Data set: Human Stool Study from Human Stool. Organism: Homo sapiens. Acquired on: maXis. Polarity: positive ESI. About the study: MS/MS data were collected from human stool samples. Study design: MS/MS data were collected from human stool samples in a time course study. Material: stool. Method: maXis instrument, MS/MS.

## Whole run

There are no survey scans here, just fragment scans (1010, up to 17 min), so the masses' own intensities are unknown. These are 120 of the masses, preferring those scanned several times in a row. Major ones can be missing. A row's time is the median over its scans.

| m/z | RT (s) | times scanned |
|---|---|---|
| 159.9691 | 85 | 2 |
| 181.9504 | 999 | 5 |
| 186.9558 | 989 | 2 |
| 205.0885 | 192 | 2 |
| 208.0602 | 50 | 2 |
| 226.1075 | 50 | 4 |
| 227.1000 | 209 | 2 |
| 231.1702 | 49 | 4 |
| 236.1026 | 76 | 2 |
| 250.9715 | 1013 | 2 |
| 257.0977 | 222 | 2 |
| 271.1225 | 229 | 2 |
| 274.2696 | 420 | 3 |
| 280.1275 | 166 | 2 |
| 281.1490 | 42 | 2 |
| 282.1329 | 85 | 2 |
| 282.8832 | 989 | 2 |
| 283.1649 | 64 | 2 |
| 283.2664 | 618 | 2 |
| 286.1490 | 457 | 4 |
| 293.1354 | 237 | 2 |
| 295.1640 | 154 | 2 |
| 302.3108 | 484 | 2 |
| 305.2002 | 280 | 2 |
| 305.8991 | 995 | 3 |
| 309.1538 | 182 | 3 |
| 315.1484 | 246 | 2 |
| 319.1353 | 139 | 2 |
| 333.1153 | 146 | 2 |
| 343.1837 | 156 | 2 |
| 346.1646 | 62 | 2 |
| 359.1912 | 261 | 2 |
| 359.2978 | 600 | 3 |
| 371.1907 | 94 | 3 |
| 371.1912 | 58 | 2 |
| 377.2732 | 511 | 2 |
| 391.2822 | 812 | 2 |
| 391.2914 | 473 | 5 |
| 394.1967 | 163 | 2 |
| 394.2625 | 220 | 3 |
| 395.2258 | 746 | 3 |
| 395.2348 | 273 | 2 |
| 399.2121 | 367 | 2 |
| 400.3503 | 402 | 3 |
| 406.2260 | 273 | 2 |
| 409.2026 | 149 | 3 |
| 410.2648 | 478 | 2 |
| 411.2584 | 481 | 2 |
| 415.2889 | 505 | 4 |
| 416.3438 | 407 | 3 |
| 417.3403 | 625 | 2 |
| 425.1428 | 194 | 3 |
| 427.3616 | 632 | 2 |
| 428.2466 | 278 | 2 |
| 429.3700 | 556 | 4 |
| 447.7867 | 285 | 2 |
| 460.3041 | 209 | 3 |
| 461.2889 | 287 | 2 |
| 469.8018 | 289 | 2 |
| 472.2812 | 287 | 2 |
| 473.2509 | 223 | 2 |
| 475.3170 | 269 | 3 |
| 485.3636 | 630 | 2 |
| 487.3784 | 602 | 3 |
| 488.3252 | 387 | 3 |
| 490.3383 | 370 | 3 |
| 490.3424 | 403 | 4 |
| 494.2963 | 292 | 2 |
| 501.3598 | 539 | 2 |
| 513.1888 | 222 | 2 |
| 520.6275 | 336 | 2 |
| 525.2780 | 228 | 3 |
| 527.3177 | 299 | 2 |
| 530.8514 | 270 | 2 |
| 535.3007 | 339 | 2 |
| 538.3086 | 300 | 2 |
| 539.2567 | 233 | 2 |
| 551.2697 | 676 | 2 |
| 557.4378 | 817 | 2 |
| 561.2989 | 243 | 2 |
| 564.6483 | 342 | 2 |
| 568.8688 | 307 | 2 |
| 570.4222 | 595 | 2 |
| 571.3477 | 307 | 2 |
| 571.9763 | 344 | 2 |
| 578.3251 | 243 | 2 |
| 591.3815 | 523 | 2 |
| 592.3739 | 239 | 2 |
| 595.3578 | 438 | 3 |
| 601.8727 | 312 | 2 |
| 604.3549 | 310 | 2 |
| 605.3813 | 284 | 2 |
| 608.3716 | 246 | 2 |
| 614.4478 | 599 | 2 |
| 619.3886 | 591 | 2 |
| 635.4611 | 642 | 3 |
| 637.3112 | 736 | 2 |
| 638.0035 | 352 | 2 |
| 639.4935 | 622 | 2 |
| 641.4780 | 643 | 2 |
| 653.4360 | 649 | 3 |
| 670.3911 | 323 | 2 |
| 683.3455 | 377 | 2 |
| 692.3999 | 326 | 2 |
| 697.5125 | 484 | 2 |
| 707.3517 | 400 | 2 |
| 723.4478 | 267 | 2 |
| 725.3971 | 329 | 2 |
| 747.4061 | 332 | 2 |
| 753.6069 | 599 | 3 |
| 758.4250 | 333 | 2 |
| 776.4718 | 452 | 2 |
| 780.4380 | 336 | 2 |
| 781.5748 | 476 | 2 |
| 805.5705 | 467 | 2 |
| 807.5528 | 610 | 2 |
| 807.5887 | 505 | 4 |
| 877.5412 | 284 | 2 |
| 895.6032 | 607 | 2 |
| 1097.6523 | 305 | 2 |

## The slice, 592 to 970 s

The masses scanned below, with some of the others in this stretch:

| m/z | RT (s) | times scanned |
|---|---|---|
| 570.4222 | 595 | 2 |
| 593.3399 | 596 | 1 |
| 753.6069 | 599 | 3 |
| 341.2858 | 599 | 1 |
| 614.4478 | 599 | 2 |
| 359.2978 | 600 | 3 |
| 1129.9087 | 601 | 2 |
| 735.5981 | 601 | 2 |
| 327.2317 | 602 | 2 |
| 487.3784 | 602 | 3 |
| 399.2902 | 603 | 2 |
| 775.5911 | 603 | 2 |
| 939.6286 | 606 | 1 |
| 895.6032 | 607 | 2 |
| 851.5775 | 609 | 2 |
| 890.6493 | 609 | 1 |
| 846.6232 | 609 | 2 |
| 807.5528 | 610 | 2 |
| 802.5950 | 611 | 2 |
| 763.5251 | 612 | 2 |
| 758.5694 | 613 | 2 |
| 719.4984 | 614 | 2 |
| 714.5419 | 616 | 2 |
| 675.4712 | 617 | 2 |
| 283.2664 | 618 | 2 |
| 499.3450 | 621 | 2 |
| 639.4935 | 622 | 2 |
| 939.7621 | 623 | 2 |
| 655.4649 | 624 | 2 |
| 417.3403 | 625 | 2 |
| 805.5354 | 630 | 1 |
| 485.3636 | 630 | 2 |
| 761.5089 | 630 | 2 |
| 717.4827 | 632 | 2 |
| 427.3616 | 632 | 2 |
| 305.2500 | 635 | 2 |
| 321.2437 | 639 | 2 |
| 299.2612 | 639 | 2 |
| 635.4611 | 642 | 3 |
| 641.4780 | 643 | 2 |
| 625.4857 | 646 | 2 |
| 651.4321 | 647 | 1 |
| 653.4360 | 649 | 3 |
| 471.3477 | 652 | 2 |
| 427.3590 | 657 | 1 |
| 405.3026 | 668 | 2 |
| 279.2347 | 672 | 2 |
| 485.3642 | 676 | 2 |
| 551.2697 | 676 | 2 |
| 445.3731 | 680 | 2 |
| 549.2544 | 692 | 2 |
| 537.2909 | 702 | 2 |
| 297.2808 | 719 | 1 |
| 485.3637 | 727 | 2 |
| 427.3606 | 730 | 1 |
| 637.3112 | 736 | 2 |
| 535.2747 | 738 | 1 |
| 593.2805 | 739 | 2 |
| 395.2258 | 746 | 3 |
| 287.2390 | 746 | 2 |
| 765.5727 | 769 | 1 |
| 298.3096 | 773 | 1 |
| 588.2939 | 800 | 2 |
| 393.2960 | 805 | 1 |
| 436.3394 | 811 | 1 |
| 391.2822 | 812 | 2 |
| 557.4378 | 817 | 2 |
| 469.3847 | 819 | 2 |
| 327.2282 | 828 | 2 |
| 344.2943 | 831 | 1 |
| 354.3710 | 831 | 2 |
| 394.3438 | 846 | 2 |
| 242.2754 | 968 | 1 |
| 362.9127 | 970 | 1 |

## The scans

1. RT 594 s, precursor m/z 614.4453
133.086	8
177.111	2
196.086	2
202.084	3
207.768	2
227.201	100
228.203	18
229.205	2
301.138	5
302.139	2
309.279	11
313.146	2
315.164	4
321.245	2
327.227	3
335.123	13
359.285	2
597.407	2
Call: [M+NH4]+ of C30H60O11; probably CCCCCCCCCCCC(=O)OCCOCCOCCOCCOCCOCCOCCOCCOCCO or a near isomer.
Peaks: 309.279 C20H37O2+; 227.201 C14H27O2+; 133.086 C6H13O3+

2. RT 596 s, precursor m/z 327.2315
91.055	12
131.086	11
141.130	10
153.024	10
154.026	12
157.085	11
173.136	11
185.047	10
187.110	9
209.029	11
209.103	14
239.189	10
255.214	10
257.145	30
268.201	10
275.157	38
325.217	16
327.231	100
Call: Tentative composition C22H31O2+. A better scan would help confirm this. Much of the strong signal is not assigned to this ion.

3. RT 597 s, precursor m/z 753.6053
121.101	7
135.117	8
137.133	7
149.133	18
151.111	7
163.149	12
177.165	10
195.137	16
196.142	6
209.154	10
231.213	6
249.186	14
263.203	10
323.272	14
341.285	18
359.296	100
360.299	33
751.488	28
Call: The ion is C48H81O6+. Likely class: Steroids and steroid derivatives.
Peaks: 359.296 C24H39O2+; 341.285 C24H37O+; 323.272 C24H35+; 263.203 C17H27O2+; 249.186 C16H25O2+; 231.213 C17H27+; 209.154 C13H21O2+; 195.137 C12H19O2+; 177.165 C13H21+; 163.149 C12H19+; 151.111 C10H15O+; 149.133 C11H17+; 137.133 C10H17+; 135.117 C10H15+; 121.101 C9H13+

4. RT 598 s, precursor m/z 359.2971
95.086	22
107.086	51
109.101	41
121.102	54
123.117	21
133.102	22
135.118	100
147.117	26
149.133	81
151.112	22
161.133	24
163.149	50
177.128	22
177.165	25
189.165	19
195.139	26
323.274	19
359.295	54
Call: The ion is C24H39O2+. Likely class: Steroids and steroid derivatives.
Peaks: 359.295 C24H39O2+ (precursor); 323.274 C24H35+ loss of 2 H2O; 195.139 C12H19O2+; 189.165 C14H21+; 177.165 C13H21+; 177.128 C12H17O+; 163.149 C12H19+; 161.133 C12H17+; 151.112 C10H15O+; 149.133 C11H17+; 147.117 C11H15+; 135.118 C10H15+; 133.102 C10H13+; 123.117 C9H15+; 121.102 C9H13+; 109.101 C8H13+; 107.086 C8H11+; 95.086 C7H11+

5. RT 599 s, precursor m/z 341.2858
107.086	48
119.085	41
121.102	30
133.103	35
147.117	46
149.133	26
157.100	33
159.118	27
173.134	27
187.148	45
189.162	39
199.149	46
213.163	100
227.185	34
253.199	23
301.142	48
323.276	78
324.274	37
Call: The ion is C24H37O+.
Peaks: 323.276 C24H35+ loss of H2O; 213.163 C16H21+; 199.149 C15H19+; 187.148 C14H19+; 173.134 C13H17+; 159.118 C12H15+; 157.100 C12H13+; 149.133 C11H17+; 147.117 C11H15+; 121.102 C9H13+; 119.085 C9H11+; 107.086 C8H11+

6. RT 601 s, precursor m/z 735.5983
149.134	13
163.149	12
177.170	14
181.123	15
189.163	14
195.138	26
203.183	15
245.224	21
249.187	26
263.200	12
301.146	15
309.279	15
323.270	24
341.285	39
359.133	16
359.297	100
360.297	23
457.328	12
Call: Tentative composition C48H79O5+. A better scan would help confirm this.
Peaks: 457.328 C29H45O4+; 359.297 C24H39O2+; 341.285 C24H37O+; 323.270 C24H35+; 309.279 C20H37O2+; 301.146 C18H21O4+; 263.200 C17H27O2+; 249.187 C16H25O2+; 245.224 C18H29+; 195.138 C12H19O2+; 189.163 C14H21+; 181.123 C11H17O2+; 163.149 C12H19+
Possible structures for C48H78O5 [M+H]+ (probability): 16% CC(CCC(=O)OC1CCC2(C)C(CCC3C2CCC2(C)C(C(C)CCC(=O)O)CCC32)C1)C1CCC2C3CCC4CC(O)CCC4(C)C3CCC12C; 3% CC(CCC(=O)OC(=O)CCC(C)C1CCC2C3CCC4CC(O)CCC4(C)C3CCC12C)C1CCC2C3CCC4CC(O)CCC4(C)C3CCC12C; 81% something else

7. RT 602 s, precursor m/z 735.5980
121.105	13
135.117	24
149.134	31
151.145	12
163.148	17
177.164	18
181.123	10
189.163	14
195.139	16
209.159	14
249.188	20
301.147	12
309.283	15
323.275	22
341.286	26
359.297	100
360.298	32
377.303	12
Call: Ion C48H79O5+, likely [M+H]+ of C48H78O5; structure open. A better scan would help confirm this.
Peaks: 377.303 C24H41O3+; 359.297 C24H39O2+; 341.286 C24H37O+; 323.275 C24H35+; 301.147 C18H21O4+; 195.139 C12H19O2+; 189.163 C14H21+; 181.123 C11H17O2+; 177.164 C13H21+; 163.148 C12H19+; 149.134 C11H17+; 135.117 C10H15+
Possible structures for C48H78O5 [M+H]+ (probability): 16% CC(CCC(=O)OC1CCC2(C)C(CCC3C2CCC2(C)C(C(C)CCC(=O)O)CCC32)C1)C1CCC2C3CCC4CC(O)CCC4(C)C3CCC12C; 3% CC(CCC(=O)OC(=O)CCC(C)C1CCC2C3CCC4CC(O)CCC4(C)C3CCC12C)C1CCC2C3CCC4CC(O)CCC4(C)C3CCC12C; 81% something else

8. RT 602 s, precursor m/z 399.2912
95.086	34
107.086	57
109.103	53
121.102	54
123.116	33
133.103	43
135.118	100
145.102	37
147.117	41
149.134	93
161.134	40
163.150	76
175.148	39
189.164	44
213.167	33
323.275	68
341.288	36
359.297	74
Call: [M+Na]+ of C24H40O3; probably Lithocholic acid, CC(CCC(=O)O)C1CCC2C3CCC4CC(O)CCC4(C)C3CCC12C or a near isomer. A better scan would help confirm this.
Peaks: 359.297 C24H39O2+ loss of HNaO; 341.288 C24H37O+; 323.275 C24H35+; 175.148 C13H19+; 163.150 C12H19+; 161.134 C12H17+; 149.134 C11H17+; 147.117 C11H15+; 145.102 C11H13+; 135.118 C10H15+; 133.103 C10H13+; 121.102 C9H13+; 109.103 C8H13+; 107.086 C8H11+; 95.086 C7H11+
Possible structures for C24H40O3 [M+Na]+ (probability): 41% Lithocholic acid, CC(CCC(=O)O)C1CCC2C3CCC4CC(O)CCC4(C)C3CCC12C; 8% CC(CCC(=O)O)C1CCC2C3CCC4CCCCC4(C)C3C(O)CC12C; 7% 7alpha-Hydroxy-5beta-cholan-24-oic Acid, CC(CCC(=O)O)C1CCC2C3C(O)CC4CCCCC4(C)C3CCC12C; 3% CC(CCC(=O)O)C1CCC2C3CC(O)C4CCCCC4(C)C3CCC12C; 3% CC(CCC(=O)O)C1CCC2C3CCC4CC(O)CCC4C3CCCC12C; 38% something else

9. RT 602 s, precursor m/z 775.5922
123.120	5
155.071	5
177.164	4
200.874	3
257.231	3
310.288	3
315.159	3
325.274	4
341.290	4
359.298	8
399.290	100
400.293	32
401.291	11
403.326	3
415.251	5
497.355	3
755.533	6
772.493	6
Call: Appears at about the same time as scan 8, and together they fit one molecule, C24H40O3, as [M+Na]+ there and [2M+Na]+ here. Without that clue: No confident formula. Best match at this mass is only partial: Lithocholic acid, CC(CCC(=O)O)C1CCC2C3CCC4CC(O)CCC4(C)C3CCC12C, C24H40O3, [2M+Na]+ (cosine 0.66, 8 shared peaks).

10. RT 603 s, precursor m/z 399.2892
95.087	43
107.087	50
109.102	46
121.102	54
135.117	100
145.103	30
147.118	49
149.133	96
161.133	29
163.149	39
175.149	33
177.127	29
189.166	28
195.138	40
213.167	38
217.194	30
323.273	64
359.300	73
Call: Lithocholic acid, C24H40O3, [M+Na]+, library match (level 2). SMILES C1CC2C3CCC4CC(O)CCC4(C)C3CCC2(C)C1C(C)CCC(=O)O.
Peaks: 195.138 C12H19O2+; 189.166 C14H21+; 177.127 C12H17O+; 175.149 C13H19+; 163.149 C12H19+; 161.133 C12H17+; 149.133 C11H17+; 147.118 C11H15+; 135.117 C10H15+; 121.102 C9H13+; 109.102 C8H13+; 107.087 C8H11+; 95.087 C7H11+

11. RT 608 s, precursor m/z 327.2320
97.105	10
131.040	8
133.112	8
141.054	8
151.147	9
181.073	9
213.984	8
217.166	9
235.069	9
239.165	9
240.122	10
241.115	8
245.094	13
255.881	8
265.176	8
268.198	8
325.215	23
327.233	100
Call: Tentative composition C20H32NaO2+. A better scan would help confirm this.

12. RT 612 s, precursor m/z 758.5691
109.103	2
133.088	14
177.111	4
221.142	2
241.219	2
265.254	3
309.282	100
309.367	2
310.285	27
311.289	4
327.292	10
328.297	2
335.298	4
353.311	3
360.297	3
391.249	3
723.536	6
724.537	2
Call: Ranked ion formulas (unconfirmed): C42H81NO8P+ 0.21. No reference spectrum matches.

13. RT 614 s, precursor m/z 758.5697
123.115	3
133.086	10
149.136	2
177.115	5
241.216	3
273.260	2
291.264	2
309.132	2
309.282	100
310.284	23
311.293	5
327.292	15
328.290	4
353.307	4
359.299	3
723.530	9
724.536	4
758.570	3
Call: Ranked ion formulas (unconfirmed): C42H81NO8P+ 0.32. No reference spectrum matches.

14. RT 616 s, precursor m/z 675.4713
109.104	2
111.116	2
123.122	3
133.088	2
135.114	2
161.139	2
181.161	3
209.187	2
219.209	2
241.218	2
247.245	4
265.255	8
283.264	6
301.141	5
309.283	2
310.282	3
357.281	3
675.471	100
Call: By mass alone: 161.139 C6H17N4O+, 111.116 C8H15+. No confident formula. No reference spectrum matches.

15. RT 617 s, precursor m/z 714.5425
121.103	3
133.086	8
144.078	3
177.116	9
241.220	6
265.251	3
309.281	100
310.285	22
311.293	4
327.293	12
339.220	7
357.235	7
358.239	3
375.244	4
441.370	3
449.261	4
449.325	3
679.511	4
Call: Ranked ion formulas (unconfirmed): C40H77NO7P+ 0.39. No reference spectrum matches.

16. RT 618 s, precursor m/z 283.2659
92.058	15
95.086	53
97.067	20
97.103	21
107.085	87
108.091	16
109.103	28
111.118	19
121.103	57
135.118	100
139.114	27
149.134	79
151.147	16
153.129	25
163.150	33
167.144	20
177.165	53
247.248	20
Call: The ion is C18H35O2+. Another ion of the same compound would help confirm this.
Peaks: 167.144 C11H19O+; 153.129 C10H17O+; 151.147 C11H19+; 149.134 C11H17+; 135.118 C10H15+; 111.118 C8H15+; 107.085 C8H11+; 97.103 C7H13+; 95.086 C7H11+

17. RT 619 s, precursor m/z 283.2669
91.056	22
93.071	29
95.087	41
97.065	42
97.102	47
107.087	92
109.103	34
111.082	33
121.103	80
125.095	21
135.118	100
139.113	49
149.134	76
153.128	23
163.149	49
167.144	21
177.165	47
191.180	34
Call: By mass alone: 109.103 C8H13+, 97.102 C7H13+, 95.087 C7H11+. No confident formula. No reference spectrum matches.

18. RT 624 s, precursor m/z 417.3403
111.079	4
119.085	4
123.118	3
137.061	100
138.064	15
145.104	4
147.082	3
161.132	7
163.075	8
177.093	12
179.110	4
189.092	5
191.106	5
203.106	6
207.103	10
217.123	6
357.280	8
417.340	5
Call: Tentative composition C27H45O3+. A better scan would help confirm this.
Peaks: 417.340 C27H45O3+ (precursor); 357.280 C24H37O2+ loss of C3H8O; 217.123 C14H17O2+; 207.103 C12H15O3+; 203.106 C13H15O2+; 191.106 C12H15O2+; 189.092 C12H13O2+; 163.075 C10H11O2+; 161.132 C12H17+; 137.061 C8H9O2+; 119.085 C9H11+

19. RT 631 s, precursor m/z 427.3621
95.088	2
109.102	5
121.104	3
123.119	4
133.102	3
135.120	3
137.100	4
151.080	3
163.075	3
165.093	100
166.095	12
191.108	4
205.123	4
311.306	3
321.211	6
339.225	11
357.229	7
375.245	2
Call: Ion C29H47O2+, likely [M+H]+ of C29H46O2; structure open. A better scan would help confirm this.
Peaks: 205.123 C13H17O2+; 165.093 C10H13O2+; 109.102 C8H13+
Possible structures for C29H46O2 [M+H]+ (probability): 12% Cc1c(C)c2c(c(C)c1O)CCC(C)(CCCC(C)CC=CC(C)C=CCC(C)C)O2; 9% CC(C)=CCCC(C)=CCCC(C)CCCC1(C)CCc2c(C)c(O)c(C)c(C)c2O1; 79% something else

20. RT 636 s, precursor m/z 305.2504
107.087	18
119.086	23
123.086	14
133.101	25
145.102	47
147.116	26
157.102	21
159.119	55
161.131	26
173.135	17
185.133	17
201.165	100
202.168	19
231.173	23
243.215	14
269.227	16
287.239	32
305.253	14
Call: The ion is C20H33O2+. A better scan would help confirm this.
Peaks: 287.239 C20H31O+ loss of H2O; 269.227 C20H29+ loss of 2 H2O; 231.173 C16H23O+ loss of C4H10O; 201.165 C15H21+; 161.131 C12H17+; 157.102 C12H13+; 147.116 C11H15+; 145.102 C11H13+; 133.101 C10H13+; 119.086 C9H11+; 107.087 C8H11+

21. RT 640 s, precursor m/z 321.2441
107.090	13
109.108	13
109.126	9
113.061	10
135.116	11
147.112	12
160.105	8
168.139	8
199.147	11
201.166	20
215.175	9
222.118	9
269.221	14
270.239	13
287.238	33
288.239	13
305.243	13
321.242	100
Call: Tentative composition C20H33O3+.

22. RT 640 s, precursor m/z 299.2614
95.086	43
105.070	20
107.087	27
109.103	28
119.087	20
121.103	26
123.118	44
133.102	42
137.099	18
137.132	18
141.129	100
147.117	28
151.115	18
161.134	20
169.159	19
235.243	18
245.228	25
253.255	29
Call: [M+H]+ of C18H34O3; best candidate, uncertain: 10-Oxooctadecanoic acid, CCCCCCCCC(=O)CCCCCCCCC(=O)O.
Peaks: 253.255 C17H33O+ loss of CH2O2; 245.228 C18H29+ loss of 3 H2O; 235.243 C17H31+ loss of CH2O2 + H2O; 169.159 C11H21O+; 161.134 C12H17+; 147.117 C11H15+; 141.129 C9H17O+; 137.132 C10H17+; 133.102 C10H13+; 123.118 C9H15+; 121.103 C9H13+; 119.087 C9H11+; 109.103 C8H13+; 107.087 C8H11+; 105.070 C8H9+; 95.086 C7H11+
Possible structures for C18H34O3 [M+H]+ (probability): 62% 10-Oxooctadecanoic acid, CCCCCCCCC(=O)CCCCCCCCC(=O)O; 4% FA 18:1+1O, CCCCCCCCC1OC1CCCCCCCC(=O)O; 34% something else

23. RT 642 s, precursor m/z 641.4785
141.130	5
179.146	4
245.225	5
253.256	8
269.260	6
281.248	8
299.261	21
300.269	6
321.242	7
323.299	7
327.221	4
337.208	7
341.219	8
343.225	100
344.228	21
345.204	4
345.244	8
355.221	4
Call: Tentative composition C40H65O6+.
Peaks: 345.244 C22H33O3+; 345.204 C21H29O4+; 343.225 C22H31O3+; 321.242 C20H33O3+; 299.261 C18H35O3+; 281.248 C18H33O2+; 245.225 C18H29+

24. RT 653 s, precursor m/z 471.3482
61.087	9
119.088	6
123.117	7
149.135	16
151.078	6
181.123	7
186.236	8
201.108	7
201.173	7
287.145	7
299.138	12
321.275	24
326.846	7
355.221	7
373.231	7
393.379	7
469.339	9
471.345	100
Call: Tentative composition C30H47O4+. A better scan would help confirm this.

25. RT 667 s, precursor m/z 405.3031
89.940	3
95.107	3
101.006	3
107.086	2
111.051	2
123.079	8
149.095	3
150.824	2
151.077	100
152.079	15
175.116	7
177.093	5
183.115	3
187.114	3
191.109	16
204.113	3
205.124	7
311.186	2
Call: Tentative composition C25H41O4+. Another ion of the same compound would help confirm this.
Peaks: 205.124 C13H17O2+; 177.093 C11H13O2+; 151.077 C9H11O2+; 123.079 C8H11O+

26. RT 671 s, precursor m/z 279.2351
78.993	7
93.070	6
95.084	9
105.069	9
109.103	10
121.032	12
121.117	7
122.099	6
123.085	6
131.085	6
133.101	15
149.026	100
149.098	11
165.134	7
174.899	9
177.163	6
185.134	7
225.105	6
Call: The ion is C18H31O2+. A better scan would help confirm this. Much of the strong signal is not assigned to this ion.

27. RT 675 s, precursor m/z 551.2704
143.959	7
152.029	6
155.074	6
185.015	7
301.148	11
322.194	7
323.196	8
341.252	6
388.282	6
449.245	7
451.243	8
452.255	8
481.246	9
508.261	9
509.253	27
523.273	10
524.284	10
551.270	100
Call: Losses from the precursor: CO to 523.273, HNCO to 508.261. No confident formula. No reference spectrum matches.

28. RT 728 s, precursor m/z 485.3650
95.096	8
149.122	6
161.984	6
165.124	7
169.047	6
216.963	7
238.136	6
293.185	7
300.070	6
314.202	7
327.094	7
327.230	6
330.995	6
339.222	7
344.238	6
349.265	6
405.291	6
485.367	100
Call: Tentative composition C31H49O4+. A better scan would help confirm this.

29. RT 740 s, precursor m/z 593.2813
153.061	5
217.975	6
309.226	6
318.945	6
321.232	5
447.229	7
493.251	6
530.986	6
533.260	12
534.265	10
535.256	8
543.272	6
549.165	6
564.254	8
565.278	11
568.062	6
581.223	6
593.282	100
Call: Tentative composition C35H37N4O5+. A better scan would help confirm this.
Peaks: 593.282 C35H37N4O5+ (precursor); 565.278 C34H37N4O4+ loss of CO; 564.254 C34H34N3O5+ loss of CH3N; 535.256 C34H35N2O4+ loss of CH2N2O; 533.260 C33H33N4O3+ loss of C2H4O2; 493.251 C32H33N2O3+

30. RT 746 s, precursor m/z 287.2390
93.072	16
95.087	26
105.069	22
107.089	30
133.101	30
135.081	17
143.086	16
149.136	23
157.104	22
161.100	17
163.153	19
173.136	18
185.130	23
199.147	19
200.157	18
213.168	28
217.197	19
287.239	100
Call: Tentative composition C20H31O+.

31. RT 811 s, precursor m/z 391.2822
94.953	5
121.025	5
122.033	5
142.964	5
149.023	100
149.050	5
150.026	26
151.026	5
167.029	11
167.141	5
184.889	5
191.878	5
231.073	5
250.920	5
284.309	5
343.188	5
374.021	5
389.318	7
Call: Ion C24H39O4+, likely [M+H]+ of C24H38O4; structure open.
Peaks: 149.023 C8H5O3+

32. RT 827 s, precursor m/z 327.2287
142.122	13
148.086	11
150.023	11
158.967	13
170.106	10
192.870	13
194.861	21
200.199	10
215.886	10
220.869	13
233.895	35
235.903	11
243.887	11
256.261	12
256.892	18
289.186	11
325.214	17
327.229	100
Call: No confident formula. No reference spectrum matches.

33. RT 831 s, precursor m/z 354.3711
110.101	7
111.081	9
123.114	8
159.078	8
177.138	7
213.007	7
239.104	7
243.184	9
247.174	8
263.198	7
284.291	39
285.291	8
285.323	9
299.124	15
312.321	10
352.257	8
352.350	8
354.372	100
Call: Tentative composition C23H48NO+. A better scan would help confirm this.

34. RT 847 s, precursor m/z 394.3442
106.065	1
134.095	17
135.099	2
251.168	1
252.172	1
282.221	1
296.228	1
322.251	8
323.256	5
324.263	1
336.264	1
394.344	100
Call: [M+H]+ of C28H43N, probably DODPA, CC(C)(C)CC(C)(C)c1ccc(Nc2ccc(C(C)(C)CC(C)(C)C)cc2)cc1. Likely class: Benzene and substituted derivatives.
Peaks: 394.344 C28H44N+ (precursor); 322.251 C23H32N+ loss of C5H12; 134.095 C9H12N+; 106.065 C7H8N+
Possible structures for C28H43N [M+H]+ (probability): 70% DODPA, CC(C)(C)CC(C)(C)c1ccc(Nc2ccc(C(C)(C)CC(C)(C)C)cc2)cc1; 12% CCCCCC(C)(C)c1ccc(Nc2ccc(C(C)(C)CCCCC)cc2)cc1; 4% CCC(C)(C)C(C)(C)c1ccc(Nc2ccc(C(C)(C)C(C)(C)CC)cc2)cc1; 14% something else

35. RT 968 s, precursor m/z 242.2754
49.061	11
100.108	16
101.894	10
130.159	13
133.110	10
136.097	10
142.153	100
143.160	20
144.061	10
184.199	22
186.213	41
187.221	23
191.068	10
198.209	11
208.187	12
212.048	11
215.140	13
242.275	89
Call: Losses from the precursor: C4H8 to 186.213. No confident formula. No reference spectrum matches.

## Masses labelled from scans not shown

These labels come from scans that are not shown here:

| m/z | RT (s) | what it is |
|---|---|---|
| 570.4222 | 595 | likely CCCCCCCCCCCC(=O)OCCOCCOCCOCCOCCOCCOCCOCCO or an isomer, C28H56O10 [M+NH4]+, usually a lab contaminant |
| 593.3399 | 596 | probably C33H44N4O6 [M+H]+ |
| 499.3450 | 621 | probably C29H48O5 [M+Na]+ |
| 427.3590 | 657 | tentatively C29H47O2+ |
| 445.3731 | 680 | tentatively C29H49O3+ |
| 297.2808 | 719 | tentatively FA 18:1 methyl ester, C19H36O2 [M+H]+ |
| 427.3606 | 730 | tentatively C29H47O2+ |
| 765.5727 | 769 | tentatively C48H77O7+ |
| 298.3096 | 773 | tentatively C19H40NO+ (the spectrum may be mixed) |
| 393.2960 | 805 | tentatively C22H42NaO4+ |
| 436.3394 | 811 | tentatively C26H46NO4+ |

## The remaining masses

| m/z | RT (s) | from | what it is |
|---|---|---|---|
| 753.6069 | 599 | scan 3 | C48H81O6+ |
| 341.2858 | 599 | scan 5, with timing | probably [M+H-2H2O]+ of the molecule that gives 399.2902 (likely Lithocholic acid or an isomer) |
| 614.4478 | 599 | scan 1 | likely CCCCCCCCCCCC(=O)OCCOCCOCCOCCOCCOCCOCCOCCOCCO or an isomer, C30H60O11 [M+NH4]+, usually a lab contaminant |
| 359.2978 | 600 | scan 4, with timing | probably [M+H-H2O]+ of the molecule that gives 399.2902 (likely Lithocholic acid or an isomer) |
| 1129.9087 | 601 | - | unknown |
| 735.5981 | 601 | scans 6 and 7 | probably C48H78O5 [M+H]+ |
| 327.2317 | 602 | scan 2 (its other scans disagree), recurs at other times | tentatively C22H31O2+ (the spectrum may be mixed) (perhaps background, or a peak's tail) |
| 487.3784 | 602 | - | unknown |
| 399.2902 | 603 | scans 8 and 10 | likely Lithocholic acid or an isomer, C24H40O3 [M+Na]+ |
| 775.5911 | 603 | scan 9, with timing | probably [2M+Na]+ of the molecule that gives 399.2902 (likely Lithocholic acid or an isomer) |
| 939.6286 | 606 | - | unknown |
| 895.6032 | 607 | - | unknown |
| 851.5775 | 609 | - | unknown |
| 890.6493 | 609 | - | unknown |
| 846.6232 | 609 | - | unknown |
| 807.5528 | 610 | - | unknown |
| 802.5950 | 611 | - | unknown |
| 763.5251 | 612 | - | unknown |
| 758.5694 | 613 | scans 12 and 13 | unknown |
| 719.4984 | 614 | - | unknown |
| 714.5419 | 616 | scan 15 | unknown |
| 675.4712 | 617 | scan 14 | unknown |
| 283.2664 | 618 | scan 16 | probably C18H35O2+ |
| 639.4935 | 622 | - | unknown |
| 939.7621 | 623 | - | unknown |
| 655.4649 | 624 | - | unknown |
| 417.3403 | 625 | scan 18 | tentatively C27H45O3+ |
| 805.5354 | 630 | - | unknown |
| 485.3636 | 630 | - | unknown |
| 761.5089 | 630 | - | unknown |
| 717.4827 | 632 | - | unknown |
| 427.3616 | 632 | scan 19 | probably C29H46O2 [M+H]+ |
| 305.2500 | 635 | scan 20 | probably C20H33O2+ |
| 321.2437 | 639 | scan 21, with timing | tentatively C20H33O3+, though it may just be [M+Na]+ of the molecule that gives 299.2612 (tentatively 10-Oxooctadecanoic acid) |
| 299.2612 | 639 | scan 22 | tentatively 10-Oxooctadecanoic acid, C18H34O3 [M+H]+ |
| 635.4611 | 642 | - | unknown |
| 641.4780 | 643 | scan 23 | tentatively C40H65O6+ |
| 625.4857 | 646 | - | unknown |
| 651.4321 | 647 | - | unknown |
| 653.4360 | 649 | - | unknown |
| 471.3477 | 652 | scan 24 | tentatively C30H47O4+ |
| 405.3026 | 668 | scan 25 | tentatively C25H41O4+ |
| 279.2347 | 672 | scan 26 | probably C18H31O2+ (the spectrum may be mixed) |
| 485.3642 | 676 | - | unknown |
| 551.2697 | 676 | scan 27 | unknown |
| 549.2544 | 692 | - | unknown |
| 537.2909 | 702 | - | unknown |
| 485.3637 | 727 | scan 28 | tentatively C31H49O4+ |
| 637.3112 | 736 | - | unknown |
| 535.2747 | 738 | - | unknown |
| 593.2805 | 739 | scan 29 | tentatively C35H37N4O5+ |
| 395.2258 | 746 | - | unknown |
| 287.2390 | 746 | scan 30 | tentatively C20H31O+ |
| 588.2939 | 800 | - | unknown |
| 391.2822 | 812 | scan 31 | probably C24H38O4 [M+H]+ |
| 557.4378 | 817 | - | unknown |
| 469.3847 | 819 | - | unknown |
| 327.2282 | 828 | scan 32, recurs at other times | unknown (perhaps background, or a peak's tail) |
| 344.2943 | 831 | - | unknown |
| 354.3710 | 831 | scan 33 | tentatively C23H48NO+ |
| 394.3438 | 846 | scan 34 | likely DODPA, C28H43N [M+H]+, usually a lab contaminant |
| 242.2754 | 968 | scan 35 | unknown |
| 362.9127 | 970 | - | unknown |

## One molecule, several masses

- At 603 s, 4 masses probably come from one molecule, likely Lithocholic acid or an isomer (C24H40O3): 399.2902 [M+Na]+, 359.2978 [M+H-H2O]+, 341.2858 [M+H-2H2O]+ and 775.5911 [2M+Na]+.